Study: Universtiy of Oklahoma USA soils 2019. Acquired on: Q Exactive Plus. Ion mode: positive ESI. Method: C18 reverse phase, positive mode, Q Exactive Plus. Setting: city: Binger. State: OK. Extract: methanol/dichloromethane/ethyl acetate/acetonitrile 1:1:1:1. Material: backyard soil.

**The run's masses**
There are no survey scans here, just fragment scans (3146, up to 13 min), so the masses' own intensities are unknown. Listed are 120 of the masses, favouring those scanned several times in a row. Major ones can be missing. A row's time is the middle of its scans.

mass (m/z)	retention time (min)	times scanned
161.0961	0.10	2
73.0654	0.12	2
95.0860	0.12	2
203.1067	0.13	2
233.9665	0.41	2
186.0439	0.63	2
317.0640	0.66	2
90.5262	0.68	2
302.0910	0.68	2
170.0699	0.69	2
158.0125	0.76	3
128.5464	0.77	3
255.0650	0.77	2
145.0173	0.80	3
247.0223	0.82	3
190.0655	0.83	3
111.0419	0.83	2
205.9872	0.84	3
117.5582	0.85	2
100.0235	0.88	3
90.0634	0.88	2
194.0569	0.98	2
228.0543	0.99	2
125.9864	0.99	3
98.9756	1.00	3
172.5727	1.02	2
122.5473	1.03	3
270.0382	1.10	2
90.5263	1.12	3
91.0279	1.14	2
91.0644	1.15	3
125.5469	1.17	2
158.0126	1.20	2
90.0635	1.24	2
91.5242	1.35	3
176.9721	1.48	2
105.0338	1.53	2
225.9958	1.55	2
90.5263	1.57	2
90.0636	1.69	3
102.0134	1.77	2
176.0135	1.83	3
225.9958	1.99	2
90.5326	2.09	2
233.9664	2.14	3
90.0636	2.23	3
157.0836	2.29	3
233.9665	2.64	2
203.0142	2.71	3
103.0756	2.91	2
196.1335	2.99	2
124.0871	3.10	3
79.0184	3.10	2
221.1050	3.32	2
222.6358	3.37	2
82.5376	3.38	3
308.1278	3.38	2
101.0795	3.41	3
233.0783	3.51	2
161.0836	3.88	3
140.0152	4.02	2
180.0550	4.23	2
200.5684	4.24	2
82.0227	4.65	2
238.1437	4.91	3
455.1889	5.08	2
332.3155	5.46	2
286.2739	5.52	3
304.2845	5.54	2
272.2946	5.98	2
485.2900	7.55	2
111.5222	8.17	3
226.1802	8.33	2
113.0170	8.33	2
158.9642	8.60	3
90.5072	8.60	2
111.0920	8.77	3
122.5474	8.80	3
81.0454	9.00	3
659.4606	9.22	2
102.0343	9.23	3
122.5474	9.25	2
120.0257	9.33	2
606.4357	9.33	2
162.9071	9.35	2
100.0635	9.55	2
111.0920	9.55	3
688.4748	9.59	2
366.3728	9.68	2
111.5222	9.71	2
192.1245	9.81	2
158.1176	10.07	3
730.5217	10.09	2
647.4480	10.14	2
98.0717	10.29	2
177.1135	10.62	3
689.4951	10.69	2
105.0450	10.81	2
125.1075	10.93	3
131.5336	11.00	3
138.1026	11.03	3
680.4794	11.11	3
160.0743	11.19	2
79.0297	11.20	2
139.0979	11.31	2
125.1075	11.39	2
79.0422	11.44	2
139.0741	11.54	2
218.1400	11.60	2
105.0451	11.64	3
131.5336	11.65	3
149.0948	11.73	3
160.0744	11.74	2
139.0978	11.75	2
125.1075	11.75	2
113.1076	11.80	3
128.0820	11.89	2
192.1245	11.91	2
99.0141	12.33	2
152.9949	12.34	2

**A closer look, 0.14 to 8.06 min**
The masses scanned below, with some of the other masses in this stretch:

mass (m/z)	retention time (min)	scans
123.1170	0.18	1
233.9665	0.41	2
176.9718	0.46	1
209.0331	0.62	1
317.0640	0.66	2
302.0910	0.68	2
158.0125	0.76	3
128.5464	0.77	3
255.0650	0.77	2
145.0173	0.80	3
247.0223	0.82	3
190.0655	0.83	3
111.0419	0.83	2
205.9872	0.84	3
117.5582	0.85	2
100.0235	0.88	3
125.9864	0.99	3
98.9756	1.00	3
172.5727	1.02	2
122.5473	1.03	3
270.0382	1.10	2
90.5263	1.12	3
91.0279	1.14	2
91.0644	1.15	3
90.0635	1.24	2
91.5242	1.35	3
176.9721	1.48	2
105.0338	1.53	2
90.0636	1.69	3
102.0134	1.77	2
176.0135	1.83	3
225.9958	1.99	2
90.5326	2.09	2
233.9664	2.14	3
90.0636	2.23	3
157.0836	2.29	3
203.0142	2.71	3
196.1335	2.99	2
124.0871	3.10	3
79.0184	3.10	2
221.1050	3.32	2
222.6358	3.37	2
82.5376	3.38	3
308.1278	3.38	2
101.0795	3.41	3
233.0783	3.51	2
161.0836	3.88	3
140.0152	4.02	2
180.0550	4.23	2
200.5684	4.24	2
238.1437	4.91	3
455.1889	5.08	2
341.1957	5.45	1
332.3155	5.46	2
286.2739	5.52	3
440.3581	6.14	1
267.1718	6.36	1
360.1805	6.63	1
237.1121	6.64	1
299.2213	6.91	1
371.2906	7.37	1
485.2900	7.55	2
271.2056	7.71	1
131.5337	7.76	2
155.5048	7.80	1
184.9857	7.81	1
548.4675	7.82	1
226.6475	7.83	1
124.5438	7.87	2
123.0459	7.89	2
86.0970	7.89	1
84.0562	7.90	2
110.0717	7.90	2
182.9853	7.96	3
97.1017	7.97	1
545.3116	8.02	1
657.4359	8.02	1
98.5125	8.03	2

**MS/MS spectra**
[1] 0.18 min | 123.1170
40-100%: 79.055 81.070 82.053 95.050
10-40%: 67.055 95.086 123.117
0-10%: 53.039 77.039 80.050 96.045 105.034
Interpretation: Ion formula C9H15+; adduct and structure open.
Annotated peaks: m/z 53.039 C4H5+ (C5H10 lost); m/z 67.055 C5H7+ (C4H8 lost); m/z 79.055 C6H7+ (C3H8 lost); m/z 81.070 C6H9+ (C3H6 lost); m/z 95.086 C7H11+ (C2H4 lost); m/z 123.117 C9H15+ (precursor)

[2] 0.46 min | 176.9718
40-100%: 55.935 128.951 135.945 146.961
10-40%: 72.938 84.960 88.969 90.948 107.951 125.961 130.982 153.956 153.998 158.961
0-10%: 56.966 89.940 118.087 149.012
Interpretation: Likely inorganic or metal-containing ion.

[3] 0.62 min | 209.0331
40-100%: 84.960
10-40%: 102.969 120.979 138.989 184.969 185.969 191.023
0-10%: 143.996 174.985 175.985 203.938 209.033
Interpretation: Likely inorganic or metal-containing ion.

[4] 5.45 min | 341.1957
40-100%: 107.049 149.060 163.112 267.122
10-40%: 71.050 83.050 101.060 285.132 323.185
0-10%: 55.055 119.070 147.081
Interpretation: Ion formula C18H29O6+; adduct and structure open. Class: Benzene and substituted derivatives.
Annotated peaks: m/z 71.050 C4H7O+; m/z 83.050 C5H7O+; m/z 101.060 C5H9O2+; m/z 107.049 C7H7O+; m/z 119.070 C5H11O3+; m/z 147.081 C10H11O+; m/z 149.060 C9H9O2+; m/z 163.112 C11H15O+; m/z 267.122 C14H19O5+ (C4H10O lost); m/z 323.185 C18H27O5+ (H2O lost)

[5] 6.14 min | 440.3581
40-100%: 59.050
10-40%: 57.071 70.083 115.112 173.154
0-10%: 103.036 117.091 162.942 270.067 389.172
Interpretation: C22H50NO7+; most likely C22H46O7 as [M+NH4]+. No structure assigned. Class: Organooxygen compounds.
Annotated peaks: m/z 57.071 C4H9+; m/z 59.050 C3H7O+; m/z 115.112 C7H15O+; m/z 173.154 C10H21O2+
Candidates for C22H46O7 [M+NH4]+, with the chance of each: CCCCOCC(C)OCC(C)OCC(C)OCC(C)OCC(C)OCC(C)O 0.44; CCCCOC(C)COC(C)COC(C)COC(C)COC(C)COC(C)CO 0.14; CC(C)COC(C)COC(C)COC(C)COC(C)COC(C)COC(C)CO 0.05; something else 0.37

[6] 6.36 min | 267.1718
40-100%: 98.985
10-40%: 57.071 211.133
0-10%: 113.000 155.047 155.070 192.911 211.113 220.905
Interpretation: Likely Tributyl phosphate, CCCCOP(=O)(OCCCC)OCCCC (C12H27O4P, [M+H]+). Class: Organic phosphoric acids and derivatives.
Annotated peaks: m/z 57.071 C4H9+; m/z 98.985 H4O4P+; m/z 113.000 CH6O4P+; m/z 155.047 C4H12O4P+
Candidates for C12H27O4P [M+H]+, with the chance of each: Tributyl phosphate, CCCCOP(=O)(OCCCC)OCCCC 0.89; something else 0.11

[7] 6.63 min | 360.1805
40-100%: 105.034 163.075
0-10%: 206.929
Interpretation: Ion formula C20H26NO5+; adduct and structure open.
Annotated peaks: m/z 105.034 C7H5O+; m/z 163.075 C10H11O2+

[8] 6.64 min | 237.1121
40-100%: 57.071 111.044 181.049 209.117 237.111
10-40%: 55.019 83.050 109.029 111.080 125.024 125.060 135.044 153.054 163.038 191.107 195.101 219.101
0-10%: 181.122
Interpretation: Ion formula C13H17O4+; adduct and structure open.
Annotated peaks: m/z 55.019 C3H3O+; m/z 57.071 C4H9+; m/z 83.050 C5H7O+; m/z 109.029 C6H5O2+; m/z 111.044 C6H7O2+; m/z 111.080 C7H11O+; m/z 125.024 C6H5O3+; m/z 125.060 C7H9O2+; m/z 135.044 C8H7O2+; m/z 153.054 C8H9O3+ (C5H8O lost); m/z 163.038 C9H7O3+ (C4H10O lost); m/z 181.049 C9H9O4+ (C4H8 lost); m/z 181.122 C11H17O2+ (C2O2 lost); m/z 191.107 C12H15O2+ (CH2O2 lost); m/z 195.101 C11H15O3+ (C2H2O lost); m/z 209.117 C12H17O3+ (CO lost); m/z 219.101 C13H15O3+ (H2O lost); m/z 237.111 C13H17O4+ (precursor)

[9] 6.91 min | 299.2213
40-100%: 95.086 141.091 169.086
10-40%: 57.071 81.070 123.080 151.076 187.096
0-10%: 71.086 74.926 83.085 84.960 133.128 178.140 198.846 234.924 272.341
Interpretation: C17H31O4+; most likely C17H30O4 as [M+H]+. No structure assigned.
Annotated peaks: m/z 57.071 C4H9+; m/z 71.086 C5H11+; m/z 81.070 C6H9+; m/z 83.085 C6H11+; m/z 95.086 C7H11+; m/z 123.080 C8H11O+; m/z 141.091 C8H13O2+; m/z 151.076 C9H11O2+; m/z 169.086 C9H13O3+; m/z 187.096 C9H15O4+

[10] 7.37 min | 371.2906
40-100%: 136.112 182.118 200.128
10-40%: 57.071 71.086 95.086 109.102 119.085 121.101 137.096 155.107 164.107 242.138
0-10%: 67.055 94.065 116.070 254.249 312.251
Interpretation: Ion formula C20H39N2O4+; adduct and structure open. Class: Fatty Acyls.
Annotated peaks: m/z 57.071 C4H9+; m/z 67.055 C5H7+; m/z 71.086 C5H11+; m/z 94.065 C6H8N+; m/z 95.086 C7H11+; m/z 109.102 C8H13+; m/z 119.085 C9H11+; m/z 121.101 C9H13+; m/z 136.112 C9H14N+; m/z 137.096 C9H13O+; m/z 155.107 C9H15O2+; m/z 164.107 C10H14NO+; m/z 182.118 C10H16NO2+; m/z 200.128 C10H18NO3+; m/z 242.138 C12H20NO4+; m/z 254.249 C16H32NO+

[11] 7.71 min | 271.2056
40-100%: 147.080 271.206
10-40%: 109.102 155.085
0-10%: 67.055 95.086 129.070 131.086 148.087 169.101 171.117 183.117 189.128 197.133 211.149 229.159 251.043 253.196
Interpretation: Ion formula C19H27O+; adduct and structure open.
Annotated peaks: m/z 67.055 C5H7+; m/z 95.086 C7H11+; m/z 109.102 C8H13+; m/z 129.070 C10H9+; m/z 131.086 C10H11+; m/z 147.080 C10H11O+; m/z 155.085 C12H11+; m/z 169.101 C13H13+; m/z 171.117 C13H15+; m/z 183.117 C14H15+ (C5H12O lost); m/z 189.128 C13H17O+ (C6H10 lost); m/z 197.133 C15H17+ (C4H10O lost); m/z 211.149 C16H19+ (C3H8O lost); m/z 229.159 C16H21O+ (C3H6 lost); m/z 253.196 C19H25+ (H2O lost); m/z 271.206 C19H27O+ (precursor)

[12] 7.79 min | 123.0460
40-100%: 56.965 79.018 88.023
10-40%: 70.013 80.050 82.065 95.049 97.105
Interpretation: Small ions: 79.018 C5H3O+. No confident formula. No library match.

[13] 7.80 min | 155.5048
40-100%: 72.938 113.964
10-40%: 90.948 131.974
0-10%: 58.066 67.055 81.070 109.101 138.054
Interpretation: Likely inorganic or metal-containing ion.

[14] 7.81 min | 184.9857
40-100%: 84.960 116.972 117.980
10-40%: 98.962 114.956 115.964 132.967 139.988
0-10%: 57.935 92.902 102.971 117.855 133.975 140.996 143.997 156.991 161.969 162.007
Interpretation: Likely inorganic or metal-containing ion.

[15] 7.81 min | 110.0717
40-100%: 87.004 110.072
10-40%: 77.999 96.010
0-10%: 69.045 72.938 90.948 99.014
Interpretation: C5H8N3+; most likely C5H7N3 as [M+H]+. No structure assigned. Much of the strong signal is not assigned to this ion.

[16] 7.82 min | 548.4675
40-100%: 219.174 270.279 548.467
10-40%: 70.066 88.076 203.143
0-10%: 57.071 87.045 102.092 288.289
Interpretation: Ranked ion formulas (unconfirmed): C34H62NO4+ 0.87. Under C34H62NO4+: fragment formulas: 288.289 C17H38NO2+, 270.279 C17H36NO+, 219.174 C15H23O+, 203.143 C14H19O+, 87.045 C4H7O2+. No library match.

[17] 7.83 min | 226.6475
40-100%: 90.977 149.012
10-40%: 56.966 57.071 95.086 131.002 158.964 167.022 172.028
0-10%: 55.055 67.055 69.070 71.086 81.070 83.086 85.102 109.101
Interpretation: No confident formula. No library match.

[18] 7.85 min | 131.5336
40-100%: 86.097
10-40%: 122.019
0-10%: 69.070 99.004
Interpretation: No confident formula. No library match.

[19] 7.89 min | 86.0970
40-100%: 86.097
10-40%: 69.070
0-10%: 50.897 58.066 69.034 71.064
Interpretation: C5H12N+; most likely C5H11N as [M+H]+. No structure assigned.
Annotated peaks: m/z 58.066 C3H8N+ (C2H4 lost); m/z 69.070 C5H9+ (NH3 lost); m/z 86.097 C5H12N+ (precursor)
Candidates for C5H11N [M+H]+, with the chance of each: Piperidine, C1CCNCC1 0.40; 3-methylbutan-1-imine, CC(C)CC=N 0.10; 2-methylbutan-1-imine, CCC(C)C=N 0.04; something else 0.46

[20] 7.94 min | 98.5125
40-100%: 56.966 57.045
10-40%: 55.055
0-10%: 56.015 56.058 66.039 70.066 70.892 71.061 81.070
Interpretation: No confident formula. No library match.

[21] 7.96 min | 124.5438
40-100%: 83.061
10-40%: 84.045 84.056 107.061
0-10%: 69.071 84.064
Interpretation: No confident formula. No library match.

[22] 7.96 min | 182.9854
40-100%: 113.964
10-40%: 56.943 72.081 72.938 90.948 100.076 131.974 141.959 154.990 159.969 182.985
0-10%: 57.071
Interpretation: Likely inorganic or metal-containing ion.

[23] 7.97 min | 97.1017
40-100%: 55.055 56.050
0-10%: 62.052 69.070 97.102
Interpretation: Ion formula C7H13+; adduct and structure open. A better scan would help confirm this.
Annotated peaks: m/z 55.055 C4H7+ (C3H6 lost); m/z 69.070 C5H9+ (C2H4 lost); m/z 97.102 C7H13+ (precursor)

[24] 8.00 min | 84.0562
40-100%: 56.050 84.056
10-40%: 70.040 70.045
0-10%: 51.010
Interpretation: Best ion formula, uncertain: C3H6N3+. A better scan would help confirm this.

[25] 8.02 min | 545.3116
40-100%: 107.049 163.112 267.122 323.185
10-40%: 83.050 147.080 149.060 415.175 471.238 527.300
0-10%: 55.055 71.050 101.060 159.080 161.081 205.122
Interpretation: Likely CC(C)(C)c1cc(CCC(=O)OCC(CO)(CO)COC(=O)CCc2ccc(O)c(C(C)(C)C)c2)ccc1O (C31H44O8, [M+H]+). Class: Benzene and substituted derivatives.
Annotated peaks: m/z 71.050 C4H7O+; m/z 83.050 C5H7O+; m/z 101.060 C5H9O2+; m/z 107.049 C7H7O+ hydroxybenzyl; m/z 147.080 C10H11O+; m/z 149.060 C9H9O2+; m/z 159.080 C11H11O+; m/z 161.081 C7H13O4+; m/z 163.112 C11H15O+; m/z 267.122 C14H19O5+; m/z 323.185 C18H27O5+; m/z 415.175 C23H27O7+; m/z 471.238 C27H35O7+ (C4H10O lost); m/z 527.300 C31H43O7+ (H2O lost)
Candidates for C31H44O8 [M+H]+, with the chance of each: CC(C)(C)c1cc(CCC(=O)OCC(CO)(CO)COC(=O)CCc2ccc(O)c(C(C)(C)C)c2)ccc1O 0.72; something else 0.28

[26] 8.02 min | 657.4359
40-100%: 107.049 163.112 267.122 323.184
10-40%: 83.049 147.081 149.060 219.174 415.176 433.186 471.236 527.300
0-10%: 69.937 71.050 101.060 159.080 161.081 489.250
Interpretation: Likely CC(C)(C)c1cc(CCC(=O)OCC(CO)(CO)COC(=O)CCc2cc(C(C)(C)C)c(O)c(C(C)(C)C)c2)cc(C(C)(C)C)c1O (C39H60O8, [M+H]+). Class: Benzene and substituted derivatives.
Annotated peaks: m/z 71.050 C4H7O+; m/z 83.049 C5H7O+; m/z 101.060 C5H9O2+; m/z 107.049 C7H7O+ hydroxybenzyl; m/z 147.081 C10H11O+; m/z 149.060 C9H9O2+; m/z 159.080 C11H11O+; m/z 161.081 C7H13O4+; m/z 163.112 C11H15O+; m/z 219.174 C15H23O+; m/z 267.122 C14H19O5+; m/z 323.184 C18H27O5+; m/z 415.176 C23H27O7+; m/z 433.186 C23H29O8+; m/z 471.236 C27H35O7+; m/z 489.250 C27H37O8+; m/z 527.300 C31H43O7+
Candidates for C39H60O8 [M+H]+, with the chance of each: CC(C)(C)c1cc(CCC(=O)OCC(CO)(CO)COC(=O)CCc2cc(C(C)(C)C)c(O)c(C(C)(C)C)c2)cc(C(C)(C)C)c1O 0.72; something else 0.28

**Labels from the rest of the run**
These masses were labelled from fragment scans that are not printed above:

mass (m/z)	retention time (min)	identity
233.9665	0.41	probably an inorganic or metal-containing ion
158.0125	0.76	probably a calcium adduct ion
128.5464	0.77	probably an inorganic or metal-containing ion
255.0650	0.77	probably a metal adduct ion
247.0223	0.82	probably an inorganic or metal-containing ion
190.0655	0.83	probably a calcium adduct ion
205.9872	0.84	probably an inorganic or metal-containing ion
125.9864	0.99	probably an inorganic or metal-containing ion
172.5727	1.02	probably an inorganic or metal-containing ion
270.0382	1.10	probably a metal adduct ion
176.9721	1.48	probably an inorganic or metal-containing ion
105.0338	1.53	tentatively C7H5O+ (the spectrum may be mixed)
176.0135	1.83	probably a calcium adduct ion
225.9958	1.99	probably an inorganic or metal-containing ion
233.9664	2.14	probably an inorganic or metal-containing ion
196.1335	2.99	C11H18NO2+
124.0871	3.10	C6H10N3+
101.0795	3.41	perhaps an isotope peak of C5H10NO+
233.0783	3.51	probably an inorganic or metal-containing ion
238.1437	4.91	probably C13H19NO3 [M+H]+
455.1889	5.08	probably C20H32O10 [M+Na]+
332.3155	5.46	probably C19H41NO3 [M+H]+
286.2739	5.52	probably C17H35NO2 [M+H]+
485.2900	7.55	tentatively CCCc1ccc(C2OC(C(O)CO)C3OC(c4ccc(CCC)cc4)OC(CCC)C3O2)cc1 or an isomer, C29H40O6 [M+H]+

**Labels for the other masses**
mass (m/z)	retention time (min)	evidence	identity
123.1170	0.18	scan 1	C9H15+
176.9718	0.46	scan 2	probably an inorganic or metal-containing ion
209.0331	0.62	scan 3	probably an inorganic or metal-containing ion
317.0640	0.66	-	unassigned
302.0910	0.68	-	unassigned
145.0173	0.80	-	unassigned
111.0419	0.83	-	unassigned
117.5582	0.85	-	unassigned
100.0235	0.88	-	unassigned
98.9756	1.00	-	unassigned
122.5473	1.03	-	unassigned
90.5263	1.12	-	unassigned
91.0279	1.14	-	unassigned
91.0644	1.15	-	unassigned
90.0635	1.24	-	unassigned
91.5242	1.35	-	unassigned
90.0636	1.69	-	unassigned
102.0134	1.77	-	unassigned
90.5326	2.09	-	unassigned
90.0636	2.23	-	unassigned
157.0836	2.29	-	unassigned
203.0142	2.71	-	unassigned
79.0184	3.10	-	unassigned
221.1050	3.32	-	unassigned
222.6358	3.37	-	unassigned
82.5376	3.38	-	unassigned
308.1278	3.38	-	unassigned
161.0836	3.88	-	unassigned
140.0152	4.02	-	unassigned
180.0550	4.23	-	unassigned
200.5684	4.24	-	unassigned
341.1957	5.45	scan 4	C18H29O6+
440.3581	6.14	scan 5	probably C22H46O7 [M+NH4]+
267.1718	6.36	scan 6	likely Tributyl phosphate, C12H27O4P [M+H]+, usually a lab contaminant
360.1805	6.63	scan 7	C20H26NO5+
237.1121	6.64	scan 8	C13H17O4+
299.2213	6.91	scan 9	probably C17H30O4 [M+H]+
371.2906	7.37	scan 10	C20H39N2O4+
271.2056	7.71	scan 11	C19H27O+
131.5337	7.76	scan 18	unassigned
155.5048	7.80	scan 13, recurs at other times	probably an inorganic or metal-containing ion (perhaps background, or a peak's tail)
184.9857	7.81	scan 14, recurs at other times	probably an inorganic or metal-containing ion (perhaps background, or a peak's tail)
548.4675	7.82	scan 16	unassigned
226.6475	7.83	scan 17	unassigned
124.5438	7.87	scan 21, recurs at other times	unassigned (perhaps background, or a peak's tail)
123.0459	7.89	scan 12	unassigned
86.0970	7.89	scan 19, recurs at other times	probably C5H11N [M+H]+ (perhaps background, or a peak's tail)
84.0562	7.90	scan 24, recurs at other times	tentatively C3H6N3+ (perhaps background, or a peak's tail)
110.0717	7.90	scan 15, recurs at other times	probably C5H7N3 [M+H]+ (the spectrum may be mixed) (perhaps background, or a peak's tail)
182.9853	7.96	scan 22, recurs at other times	probably an inorganic or metal-containing ion (perhaps background, or a peak's tail)
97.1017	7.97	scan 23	probably C7H13+
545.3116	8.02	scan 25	likely CC(C)(C)c1cc(CCC(=O)OCC(CO)(CO)COC(=O)CCc2ccc(O)c(C(C)(C)C)c2)ccc1O, C31H44O8 [M+H]+, usually a lab contaminant
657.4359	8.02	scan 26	likely CC(C)(C)c1cc(CCC(=O)OCC(CO)(CO)COC(=O)CCc2cc(C(C)(C)C)c(O)c(C(C)(C)C)c2)cc(C(C)(C)C)c1O, C39H60O8 [M+H]+, usually a lab contaminant
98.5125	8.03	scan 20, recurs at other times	unassigned (perhaps background, or a peak's tail)